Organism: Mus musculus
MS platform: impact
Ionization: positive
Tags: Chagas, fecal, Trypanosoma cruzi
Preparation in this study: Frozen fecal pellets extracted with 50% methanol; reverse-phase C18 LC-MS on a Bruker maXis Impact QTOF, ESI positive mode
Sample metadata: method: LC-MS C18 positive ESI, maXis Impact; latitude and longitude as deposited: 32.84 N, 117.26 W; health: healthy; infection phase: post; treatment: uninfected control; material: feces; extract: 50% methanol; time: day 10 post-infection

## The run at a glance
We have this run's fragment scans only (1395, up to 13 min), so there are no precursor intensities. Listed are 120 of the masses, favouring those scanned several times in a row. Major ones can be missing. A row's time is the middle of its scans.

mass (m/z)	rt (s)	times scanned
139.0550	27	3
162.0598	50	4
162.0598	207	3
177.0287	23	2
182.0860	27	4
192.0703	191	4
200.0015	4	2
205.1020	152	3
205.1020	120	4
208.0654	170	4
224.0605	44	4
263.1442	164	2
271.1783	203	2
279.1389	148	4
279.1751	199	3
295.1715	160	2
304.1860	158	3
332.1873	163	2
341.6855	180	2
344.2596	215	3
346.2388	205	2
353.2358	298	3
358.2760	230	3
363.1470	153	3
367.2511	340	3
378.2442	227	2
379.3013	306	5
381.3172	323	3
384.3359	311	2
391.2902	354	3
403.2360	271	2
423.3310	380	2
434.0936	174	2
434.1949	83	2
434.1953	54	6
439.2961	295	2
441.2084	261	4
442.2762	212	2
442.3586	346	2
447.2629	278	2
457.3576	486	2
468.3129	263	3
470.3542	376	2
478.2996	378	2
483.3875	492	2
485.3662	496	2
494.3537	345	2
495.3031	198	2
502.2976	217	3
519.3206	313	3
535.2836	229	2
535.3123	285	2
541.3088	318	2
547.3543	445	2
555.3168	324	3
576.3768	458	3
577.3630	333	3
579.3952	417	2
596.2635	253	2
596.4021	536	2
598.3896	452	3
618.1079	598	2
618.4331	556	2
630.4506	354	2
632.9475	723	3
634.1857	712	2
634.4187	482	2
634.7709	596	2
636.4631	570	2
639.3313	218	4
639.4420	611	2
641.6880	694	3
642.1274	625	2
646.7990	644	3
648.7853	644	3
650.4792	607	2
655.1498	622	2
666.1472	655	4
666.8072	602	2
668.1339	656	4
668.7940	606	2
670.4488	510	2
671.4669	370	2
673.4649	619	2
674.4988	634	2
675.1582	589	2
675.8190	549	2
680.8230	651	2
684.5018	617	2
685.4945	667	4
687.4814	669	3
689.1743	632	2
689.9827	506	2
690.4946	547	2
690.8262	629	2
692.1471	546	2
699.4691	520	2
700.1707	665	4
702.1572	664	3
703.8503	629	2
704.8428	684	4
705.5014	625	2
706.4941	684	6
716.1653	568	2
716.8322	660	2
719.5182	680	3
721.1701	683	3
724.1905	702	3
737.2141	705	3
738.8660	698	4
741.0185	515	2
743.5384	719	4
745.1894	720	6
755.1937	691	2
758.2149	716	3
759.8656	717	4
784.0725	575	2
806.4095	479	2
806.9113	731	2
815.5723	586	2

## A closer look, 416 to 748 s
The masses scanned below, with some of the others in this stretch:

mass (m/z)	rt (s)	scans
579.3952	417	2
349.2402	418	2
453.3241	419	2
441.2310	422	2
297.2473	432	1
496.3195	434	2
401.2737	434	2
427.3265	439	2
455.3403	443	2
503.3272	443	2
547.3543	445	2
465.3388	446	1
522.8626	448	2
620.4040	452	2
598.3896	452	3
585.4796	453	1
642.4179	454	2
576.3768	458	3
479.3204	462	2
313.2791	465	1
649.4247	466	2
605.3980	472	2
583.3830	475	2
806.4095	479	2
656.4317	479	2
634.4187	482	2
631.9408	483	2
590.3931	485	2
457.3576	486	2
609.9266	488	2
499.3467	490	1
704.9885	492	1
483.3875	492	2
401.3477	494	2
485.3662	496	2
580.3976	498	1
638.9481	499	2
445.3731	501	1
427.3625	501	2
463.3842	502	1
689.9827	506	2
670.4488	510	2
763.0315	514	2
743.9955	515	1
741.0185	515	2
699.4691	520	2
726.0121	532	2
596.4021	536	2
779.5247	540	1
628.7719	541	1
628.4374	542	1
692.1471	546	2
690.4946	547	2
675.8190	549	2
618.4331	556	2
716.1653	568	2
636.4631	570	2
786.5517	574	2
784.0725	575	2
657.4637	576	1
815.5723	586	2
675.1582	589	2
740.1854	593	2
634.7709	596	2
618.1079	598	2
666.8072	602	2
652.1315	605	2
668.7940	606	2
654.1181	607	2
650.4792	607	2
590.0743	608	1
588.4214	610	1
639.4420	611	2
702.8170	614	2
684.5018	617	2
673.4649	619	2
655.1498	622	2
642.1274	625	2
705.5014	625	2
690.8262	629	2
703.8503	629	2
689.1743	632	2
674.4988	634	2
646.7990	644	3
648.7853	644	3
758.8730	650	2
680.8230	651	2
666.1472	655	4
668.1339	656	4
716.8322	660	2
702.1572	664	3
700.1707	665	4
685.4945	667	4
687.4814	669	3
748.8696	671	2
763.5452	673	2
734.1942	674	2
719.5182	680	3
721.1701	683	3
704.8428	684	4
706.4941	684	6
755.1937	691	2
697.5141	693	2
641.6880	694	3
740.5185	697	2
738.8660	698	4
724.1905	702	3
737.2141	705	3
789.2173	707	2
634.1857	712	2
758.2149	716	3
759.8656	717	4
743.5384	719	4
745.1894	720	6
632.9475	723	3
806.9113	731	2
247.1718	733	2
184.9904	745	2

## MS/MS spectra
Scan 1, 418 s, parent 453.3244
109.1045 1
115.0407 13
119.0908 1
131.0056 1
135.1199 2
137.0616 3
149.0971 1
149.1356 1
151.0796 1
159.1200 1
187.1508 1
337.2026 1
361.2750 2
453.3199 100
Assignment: Ion C24H46NaO6+, likely [M+Na]+ of C24H46O6; structure open. A better scan would help confirm this. Estimated probability 0.82.
Peaks: 115.0407: C5H7O3+; 137.0616: C8H9O2+; 149.0971: C10H13O+; 187.1508: C14H19+; 337.2026: C17H30NaO5+ (C7H16O lost); 453.3199: C24H46NaO6+ (precursor)

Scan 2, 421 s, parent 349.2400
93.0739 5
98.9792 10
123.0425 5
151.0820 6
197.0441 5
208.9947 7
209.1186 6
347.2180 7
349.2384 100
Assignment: Best ion formula, uncertain: C21H33O4+. A better scan would help confirm this.

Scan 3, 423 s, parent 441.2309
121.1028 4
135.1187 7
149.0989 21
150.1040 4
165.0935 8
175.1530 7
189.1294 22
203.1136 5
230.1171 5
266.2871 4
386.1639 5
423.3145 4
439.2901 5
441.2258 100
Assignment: Best ion formula, uncertain: C24H34NaO6+. A better scan would help confirm this.

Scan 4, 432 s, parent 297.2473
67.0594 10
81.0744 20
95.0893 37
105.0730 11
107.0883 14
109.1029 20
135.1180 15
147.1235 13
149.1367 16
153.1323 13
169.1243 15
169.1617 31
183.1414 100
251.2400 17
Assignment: Losses from the precursor: CH2O2 to 251.2400. Formula: undetermined. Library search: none.

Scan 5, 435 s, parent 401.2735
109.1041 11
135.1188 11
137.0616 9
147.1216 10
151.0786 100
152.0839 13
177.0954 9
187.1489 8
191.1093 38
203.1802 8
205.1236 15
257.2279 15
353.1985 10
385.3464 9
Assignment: Best ion formula, uncertain: C25H37O4+. Some main peaks are unassigned, so the spectrum may be mixed.

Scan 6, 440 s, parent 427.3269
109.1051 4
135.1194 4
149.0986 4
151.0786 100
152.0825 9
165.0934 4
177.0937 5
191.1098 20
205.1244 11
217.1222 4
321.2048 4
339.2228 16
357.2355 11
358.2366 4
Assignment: Best ion formula, uncertain: C28H43O3+. Some main peaks are unassigned, so the spectrum may be mixed.

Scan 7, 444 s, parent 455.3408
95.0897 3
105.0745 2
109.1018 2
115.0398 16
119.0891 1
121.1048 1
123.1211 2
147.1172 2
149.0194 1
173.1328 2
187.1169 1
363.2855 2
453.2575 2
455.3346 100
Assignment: Best ion formula, uncertain: C24H48NaO6+. A better scan would help confirm this. Estimated probability 0.69.
Peaks: 109.1018: C8H13+; 115.0398: C5H7O3+; 147.1172: C11H15+; 455.3346: C24H48NaO6+ (precursor)

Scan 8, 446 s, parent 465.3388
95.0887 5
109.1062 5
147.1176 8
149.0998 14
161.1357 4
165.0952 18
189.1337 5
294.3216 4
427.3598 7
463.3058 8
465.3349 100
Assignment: Best ion formula, uncertain: C29H46NaO3+. Another ion of the same compound would help confirm this.

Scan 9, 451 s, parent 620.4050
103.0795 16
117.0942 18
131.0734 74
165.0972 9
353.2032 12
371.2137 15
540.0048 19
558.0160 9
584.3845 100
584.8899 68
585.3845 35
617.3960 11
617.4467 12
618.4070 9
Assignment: Losses from the precursor: 2 H2O to 584.3845. Formula: undetermined. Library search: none.

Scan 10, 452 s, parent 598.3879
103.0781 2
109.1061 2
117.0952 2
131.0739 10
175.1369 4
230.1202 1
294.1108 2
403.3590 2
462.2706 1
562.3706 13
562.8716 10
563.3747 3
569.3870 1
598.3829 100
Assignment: Losses from the precursor: 2 H2O to 562.3706. Formula: undetermined. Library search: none.

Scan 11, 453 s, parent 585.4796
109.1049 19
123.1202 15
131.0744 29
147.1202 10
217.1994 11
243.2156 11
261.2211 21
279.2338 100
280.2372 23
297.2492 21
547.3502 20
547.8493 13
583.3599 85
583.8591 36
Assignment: Best ion formula, uncertain: C34H65O7+. A better scan would help confirm this. Some main peaks are unassigned, so the spectrum may be mixed.

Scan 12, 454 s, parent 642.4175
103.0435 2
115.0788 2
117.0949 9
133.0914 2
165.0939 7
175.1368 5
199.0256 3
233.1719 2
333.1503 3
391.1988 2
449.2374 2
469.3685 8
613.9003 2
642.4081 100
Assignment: Formula: undetermined. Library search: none.

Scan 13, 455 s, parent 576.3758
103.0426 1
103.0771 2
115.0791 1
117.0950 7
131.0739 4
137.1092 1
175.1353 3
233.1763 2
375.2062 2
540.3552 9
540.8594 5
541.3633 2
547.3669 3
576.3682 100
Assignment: Losses from the precursor: 2 H2O to 540.3552. Formula: undetermined. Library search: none.

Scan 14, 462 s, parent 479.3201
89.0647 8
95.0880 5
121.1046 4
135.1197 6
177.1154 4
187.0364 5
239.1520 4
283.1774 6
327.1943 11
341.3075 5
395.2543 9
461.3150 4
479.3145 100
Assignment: Best ion formula, uncertain: C29H44NaO4+. A better scan would help confirm this.

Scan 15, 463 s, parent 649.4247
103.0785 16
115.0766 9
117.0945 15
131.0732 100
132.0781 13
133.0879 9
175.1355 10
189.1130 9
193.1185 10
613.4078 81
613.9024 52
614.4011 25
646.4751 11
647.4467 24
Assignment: Losses from the precursor: 2 H2O to 613.4078. Formula: undetermined. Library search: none.

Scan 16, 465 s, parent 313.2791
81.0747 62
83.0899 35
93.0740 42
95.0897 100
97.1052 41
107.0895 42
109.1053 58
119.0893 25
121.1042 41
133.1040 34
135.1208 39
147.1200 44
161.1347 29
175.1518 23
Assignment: Formula: undetermined. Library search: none.

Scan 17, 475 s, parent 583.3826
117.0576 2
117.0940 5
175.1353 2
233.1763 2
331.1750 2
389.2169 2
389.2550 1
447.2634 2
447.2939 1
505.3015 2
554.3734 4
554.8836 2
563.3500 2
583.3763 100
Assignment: Formula: undetermined. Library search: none.

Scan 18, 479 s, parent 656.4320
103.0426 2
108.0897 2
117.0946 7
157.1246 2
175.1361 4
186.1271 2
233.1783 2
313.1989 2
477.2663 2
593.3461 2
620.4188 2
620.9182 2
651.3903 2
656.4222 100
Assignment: Formula: undetermined. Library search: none.

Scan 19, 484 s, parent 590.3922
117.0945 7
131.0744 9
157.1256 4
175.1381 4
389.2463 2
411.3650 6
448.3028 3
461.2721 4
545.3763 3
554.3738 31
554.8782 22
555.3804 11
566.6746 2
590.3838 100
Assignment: Losses from the precursor: 2 H2O to 554.3738. Formula: undetermined. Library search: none.

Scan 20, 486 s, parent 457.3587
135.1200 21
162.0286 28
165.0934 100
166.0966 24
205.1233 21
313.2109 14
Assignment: Best ion formula, uncertain: C26H49O6+. A better scan would help confirm this. Estimated probability 0.70.
Possible structures for C26H48O6 [M+H]+ (probability): CCCCCCCCCCCCCCCC(=O)OC(CCCCCCC(=O)O)CC(=O)O (in silico) 0.10; not listed 0.90
Peaks: 165.0934: C10H13O2+; 205.1233: C13H17O2+

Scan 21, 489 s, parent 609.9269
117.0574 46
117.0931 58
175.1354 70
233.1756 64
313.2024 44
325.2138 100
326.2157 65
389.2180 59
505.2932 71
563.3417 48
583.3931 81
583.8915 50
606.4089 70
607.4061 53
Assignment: Formula: undetermined. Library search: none.

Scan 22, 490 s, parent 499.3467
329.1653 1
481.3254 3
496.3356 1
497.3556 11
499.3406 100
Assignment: Best ion formula, uncertain: C29H48NaO5+. A better scan would help confirm this.

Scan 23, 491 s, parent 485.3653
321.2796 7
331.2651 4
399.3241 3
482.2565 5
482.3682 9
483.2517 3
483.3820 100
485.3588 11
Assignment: Best ion formula, uncertain: C29H50NaO4+. Another ion of the same compound would help confirm this. Some main peaks are unassigned, so the spectrum may be mixed.

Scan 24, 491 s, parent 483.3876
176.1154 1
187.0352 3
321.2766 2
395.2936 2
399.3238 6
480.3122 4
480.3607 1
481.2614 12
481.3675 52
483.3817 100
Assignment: Best ion formula, uncertain: C30H52NaO3+. A better scan would help confirm this.

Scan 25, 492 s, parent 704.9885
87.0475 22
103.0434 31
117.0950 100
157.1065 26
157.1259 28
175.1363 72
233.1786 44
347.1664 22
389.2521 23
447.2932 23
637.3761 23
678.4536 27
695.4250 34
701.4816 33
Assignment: Candidate ion formulas, none certain: C19H22BrF3KN4O14+, score 1.00. If right, neutral C19H22BrF3N4O14, [M+K]+. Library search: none.

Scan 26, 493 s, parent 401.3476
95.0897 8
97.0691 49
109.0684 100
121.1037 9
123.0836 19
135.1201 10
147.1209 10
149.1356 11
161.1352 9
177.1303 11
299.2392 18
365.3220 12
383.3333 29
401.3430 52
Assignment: Ion C27H45O2+, likely [M+H]+ of C27H44O2; structure open. Some main peaks are unassigned, so the spectrum may be mixed.

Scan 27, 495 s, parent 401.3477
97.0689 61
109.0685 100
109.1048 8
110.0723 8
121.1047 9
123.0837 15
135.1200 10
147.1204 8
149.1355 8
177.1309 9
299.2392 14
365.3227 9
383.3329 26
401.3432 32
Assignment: Ion C27H45O2+, likely [M+H]+ of C27H44O2; structure open. Some main peaks are unassigned, so the spectrum may be mixed.

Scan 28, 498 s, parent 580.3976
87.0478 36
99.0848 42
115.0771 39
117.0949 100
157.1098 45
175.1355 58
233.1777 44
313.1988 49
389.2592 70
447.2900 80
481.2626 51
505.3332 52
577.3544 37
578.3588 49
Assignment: Formula: undetermined. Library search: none.

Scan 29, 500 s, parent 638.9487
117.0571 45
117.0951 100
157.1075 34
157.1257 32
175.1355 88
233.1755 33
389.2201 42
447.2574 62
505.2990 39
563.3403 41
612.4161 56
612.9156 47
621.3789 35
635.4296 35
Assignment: Formula: undetermined. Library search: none.

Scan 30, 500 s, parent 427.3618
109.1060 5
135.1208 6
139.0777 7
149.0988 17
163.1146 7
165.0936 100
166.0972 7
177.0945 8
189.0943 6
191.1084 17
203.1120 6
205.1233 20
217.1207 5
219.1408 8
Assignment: Composition C29H47O2+; not identified further. A better scan would help confirm this. Some main peaks are unassigned, so the spectrum may be mixed.

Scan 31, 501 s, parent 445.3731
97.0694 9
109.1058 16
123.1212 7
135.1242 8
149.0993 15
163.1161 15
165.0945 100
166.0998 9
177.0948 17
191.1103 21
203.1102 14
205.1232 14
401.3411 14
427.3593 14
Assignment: Best ion formula, uncertain: C29H49O3+. A better scan would help confirm this. Some main peaks are unassigned, so the spectrum may be mixed.

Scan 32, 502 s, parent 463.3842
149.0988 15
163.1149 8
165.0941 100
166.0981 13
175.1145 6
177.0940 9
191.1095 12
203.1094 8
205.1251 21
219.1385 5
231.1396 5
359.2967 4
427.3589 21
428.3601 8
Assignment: Best ion formula, uncertain: C29H51O4+. Another ion of the same compound would help confirm this. Some main peaks are unassigned, so the spectrum may be mixed.

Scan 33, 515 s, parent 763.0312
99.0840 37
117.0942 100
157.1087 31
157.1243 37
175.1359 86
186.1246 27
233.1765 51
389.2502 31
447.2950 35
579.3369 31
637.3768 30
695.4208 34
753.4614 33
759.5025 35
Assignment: Formula: undetermined. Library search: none.

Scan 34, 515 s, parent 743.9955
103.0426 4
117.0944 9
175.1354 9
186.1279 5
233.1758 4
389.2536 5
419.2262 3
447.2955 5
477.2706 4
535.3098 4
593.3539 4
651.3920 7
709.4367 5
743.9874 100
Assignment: Formula: undetermined. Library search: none.

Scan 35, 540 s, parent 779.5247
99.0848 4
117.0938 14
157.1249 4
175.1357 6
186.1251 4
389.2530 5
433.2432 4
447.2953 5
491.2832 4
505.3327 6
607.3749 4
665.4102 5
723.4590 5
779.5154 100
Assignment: Losses from the precursor: C4H8 to 723.4590. Formula: undetermined. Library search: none.

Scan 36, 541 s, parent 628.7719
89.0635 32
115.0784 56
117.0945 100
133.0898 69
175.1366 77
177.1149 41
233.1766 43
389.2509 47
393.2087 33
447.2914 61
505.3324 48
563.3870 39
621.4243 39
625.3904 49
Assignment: Reads as siloxane background ion. A better scan would help confirm this. Estimated probability 0.93.

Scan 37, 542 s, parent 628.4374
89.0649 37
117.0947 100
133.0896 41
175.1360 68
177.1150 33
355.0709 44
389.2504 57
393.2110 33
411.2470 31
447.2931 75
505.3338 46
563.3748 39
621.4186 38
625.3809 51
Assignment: Reads as siloxane background ion. A better scan would help confirm this. Estimated probability 0.85.

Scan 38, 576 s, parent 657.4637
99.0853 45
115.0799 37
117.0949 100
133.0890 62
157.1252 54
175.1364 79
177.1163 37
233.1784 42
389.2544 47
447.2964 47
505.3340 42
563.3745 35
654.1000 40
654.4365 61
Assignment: Best ion formula, uncertain: C34H66NaO10+. This spectrum alone may not be enough to confirm it. Some main peaks are unassigned, so the spectrum may be mixed.

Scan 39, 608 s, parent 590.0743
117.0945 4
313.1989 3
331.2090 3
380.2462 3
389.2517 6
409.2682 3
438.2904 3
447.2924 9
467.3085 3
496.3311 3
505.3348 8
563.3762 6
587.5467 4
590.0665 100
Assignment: Reads as inorganic or metal-containing ion. A better scan would help confirm this. Estimated probability 0.72.

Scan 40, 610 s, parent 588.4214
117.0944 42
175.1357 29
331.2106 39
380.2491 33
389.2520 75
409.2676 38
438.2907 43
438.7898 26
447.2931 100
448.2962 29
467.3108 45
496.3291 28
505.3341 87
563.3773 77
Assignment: Formula: undetermined. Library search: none.

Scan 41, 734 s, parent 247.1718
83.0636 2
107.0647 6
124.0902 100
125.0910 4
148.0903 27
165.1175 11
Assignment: Best ion formula, uncertain: C16H23O2+. Estimated probability 0.54.

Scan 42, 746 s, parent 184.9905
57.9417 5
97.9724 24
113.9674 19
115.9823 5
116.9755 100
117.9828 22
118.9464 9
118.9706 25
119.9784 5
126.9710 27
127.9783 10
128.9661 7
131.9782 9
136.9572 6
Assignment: Reads as inorganic or metal-containing ion. Estimated probability 0.80.

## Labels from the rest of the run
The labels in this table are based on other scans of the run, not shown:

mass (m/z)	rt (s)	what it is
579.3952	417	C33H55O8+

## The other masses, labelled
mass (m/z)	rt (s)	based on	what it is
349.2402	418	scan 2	tentatively C21H33O4+
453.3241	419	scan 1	probably C24H46O6 [M+Na]+
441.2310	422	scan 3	tentatively C24H34NaO6+
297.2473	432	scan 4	unknown
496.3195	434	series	likely a PEG-type polymer or detergent, in a series 44.026 Da apart in neutral mass
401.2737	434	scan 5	tentatively C25H37O4+ (the spectrum may be mixed)
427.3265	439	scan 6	tentatively C28H43O3+ (the spectrum may be mixed)
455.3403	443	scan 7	tentatively C24H48NaO6+
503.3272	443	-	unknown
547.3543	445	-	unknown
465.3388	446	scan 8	tentatively C29H46NaO3+
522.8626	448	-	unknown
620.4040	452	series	likely a PEG-type polymer or detergent, in a series 44.026 Da apart in neutral mass
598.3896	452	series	likely a PEG-type polymer or detergent, in a series 44.026 Da apart in neutral mass
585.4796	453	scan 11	tentatively C34H65O7+ (the spectrum may be mixed)
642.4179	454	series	likely a PEG-type polymer or detergent, in a series 44.026 Da apart in neutral mass
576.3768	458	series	likely a PEG-type polymer or detergent, in a series 44.026 Da apart in neutral mass
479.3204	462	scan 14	tentatively C29H44NaO4+
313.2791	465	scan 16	unknown
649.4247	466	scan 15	unknown
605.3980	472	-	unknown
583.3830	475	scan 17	unknown
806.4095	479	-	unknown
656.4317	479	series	likely a PEG-type polymer or detergent, in a series 44.026 Da apart in neutral mass
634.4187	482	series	likely a PEG-type polymer or detergent, in a series 44.026 Da apart in neutral mass
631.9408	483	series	likely a PEG-type polymer or detergent, in a series 44.026 Da apart in neutral mass
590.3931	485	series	likely a PEG-type polymer or detergent, in a series 44.026 Da apart in neutral mass
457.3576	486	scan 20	tentatively C26H49O6+
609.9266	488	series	likely a PEG-type polymer or detergent, in a series 44.026 Da apart in neutral mass
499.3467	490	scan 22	tentatively C29H48NaO5+
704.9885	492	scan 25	unknown
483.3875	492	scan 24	tentatively C30H52NaO3+
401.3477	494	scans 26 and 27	probably C27H44O2 [M+H]+ (the spectrum may be mixed)
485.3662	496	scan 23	tentatively C29H50NaO4+ (the spectrum may be mixed)
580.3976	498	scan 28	unknown
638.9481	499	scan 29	unknown
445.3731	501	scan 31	tentatively C29H49O3+ (the spectrum may be mixed)
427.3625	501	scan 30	probably C29H47O2+ (the spectrum may be mixed)
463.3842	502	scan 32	tentatively C29H51O4+ (the spectrum may be mixed)
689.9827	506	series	likely a PEG-type polymer or detergent, in a series 44.026 Da apart in neutral mass
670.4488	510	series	likely a PEG-type polymer or detergent, in a series 44.026 Da apart in neutral mass
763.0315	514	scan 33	unknown
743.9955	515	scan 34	unknown
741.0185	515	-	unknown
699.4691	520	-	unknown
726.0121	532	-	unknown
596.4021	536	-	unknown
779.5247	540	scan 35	unknown
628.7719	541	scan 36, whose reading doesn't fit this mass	likely a PEG-type polymer or detergent, in a series 44.026 Da apart in neutral mass
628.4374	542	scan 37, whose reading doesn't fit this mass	likely a PEG-type polymer or detergent, in a series 44.026 Da apart in neutral mass
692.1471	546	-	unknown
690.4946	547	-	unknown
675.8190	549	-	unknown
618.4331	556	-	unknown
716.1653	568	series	likely a PEG-type polymer or detergent, in a series 44.026 Da apart in neutral mass
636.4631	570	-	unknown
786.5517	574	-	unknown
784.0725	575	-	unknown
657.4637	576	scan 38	tentatively C34H66NaO10+ (the spectrum may be mixed), in a PEG-type series, so probably a contaminant
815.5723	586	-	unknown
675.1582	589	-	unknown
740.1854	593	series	likely a PEG-type polymer or detergent, in a series 44.026 Da apart in neutral mass
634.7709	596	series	likely a PEG-type polymer or detergent, in a series 44.026 Da apart in neutral mass
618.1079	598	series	likely a PEG-type polymer or detergent, in a series 44.026 Da apart in neutral mass
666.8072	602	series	likely a PEG-type polymer or detergent, in a series 44.026 Da apart in neutral mass
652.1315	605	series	likely a PEG-type polymer or detergent, in a series 44.026 Da apart in neutral mass
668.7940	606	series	likely a PEG-type polymer or detergent, in a series 44.026 Da apart in neutral mass
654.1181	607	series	likely a PEG-type polymer or detergent, in a series 44.026 Da apart in neutral mass
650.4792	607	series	likely a PEG-type polymer or detergent, in a series 44.026 Da apart in neutral mass
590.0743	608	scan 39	probably an inorganic or metal-containing ion
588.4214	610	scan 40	unknown
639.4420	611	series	likely a PEG-type polymer or detergent, in a series 44.026 Da apart in neutral mass
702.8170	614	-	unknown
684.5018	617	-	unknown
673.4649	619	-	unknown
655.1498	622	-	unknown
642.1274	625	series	likely a PEG-type polymer or detergent, in a series 44.026 Da apart in neutral mass
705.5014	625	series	likely a PEG-type polymer or detergent, in a series 44.026 Da apart in neutral mass
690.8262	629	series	likely a PEG-type polymer or detergent, in a series 44.026 Da apart in neutral mass
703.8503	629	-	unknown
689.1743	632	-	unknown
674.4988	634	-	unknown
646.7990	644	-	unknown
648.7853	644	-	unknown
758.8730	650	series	likely a PEG-type polymer or detergent, in a series 44.026 Da apart in neutral mass
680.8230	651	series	likely a PEG-type polymer or detergent, in a series 44.026 Da apart in neutral mass
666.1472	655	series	likely a PEG-type polymer or detergent, in a series 44.026 Da apart in neutral mass
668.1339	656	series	likely a PEG-type polymer or detergent, in a series 44.026 Da apart in neutral mass
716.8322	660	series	likely a PEG-type polymer or detergent, in a series 44.026 Da apart in neutral mass
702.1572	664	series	likely a PEG-type polymer or detergent, in a series 44.026 Da apart in neutral mass
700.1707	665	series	likely a PEG-type polymer or detergent, in a series 44.026 Da apart in neutral mass
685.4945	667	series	likely a PEG-type polymer or detergent, in a series 44.026 Da apart in neutral mass
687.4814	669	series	likely a PEG-type polymer or detergent, in a series 44.026 Da apart in neutral mass
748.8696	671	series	likely a PEG-type polymer or detergent, in a series 44.026 Da apart in neutral mass
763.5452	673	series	likely a PEG-type polymer or detergent, in a series 44.026 Da apart in neutral mass
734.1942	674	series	likely a PEG-type polymer or detergent, in a series 44.026 Da apart in neutral mass
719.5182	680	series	likely a PEG-type polymer or detergent, in a series 44.026 Da apart in neutral mass
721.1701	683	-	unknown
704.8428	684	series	likely a PEG-type polymer or detergent, in a series 44.026 Da apart in neutral mass
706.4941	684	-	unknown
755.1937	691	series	likely a PEG-type polymer or detergent, in a series 44.026 Da apart in neutral mass
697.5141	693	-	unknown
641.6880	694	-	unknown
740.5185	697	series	likely a PEG-type polymer or detergent, in a series 44.026 Da apart in neutral mass
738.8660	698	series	likely a PEG-type polymer or detergent, in a series 44.026 Da apart in neutral mass
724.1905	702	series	likely a PEG-type polymer or detergent, in a series 44.026 Da apart in neutral mass
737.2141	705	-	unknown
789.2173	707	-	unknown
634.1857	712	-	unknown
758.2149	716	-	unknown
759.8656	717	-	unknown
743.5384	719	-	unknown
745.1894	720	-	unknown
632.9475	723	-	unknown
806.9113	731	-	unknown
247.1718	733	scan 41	tentatively C16H23O2+
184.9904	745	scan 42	probably an inorganic or metal-containing ion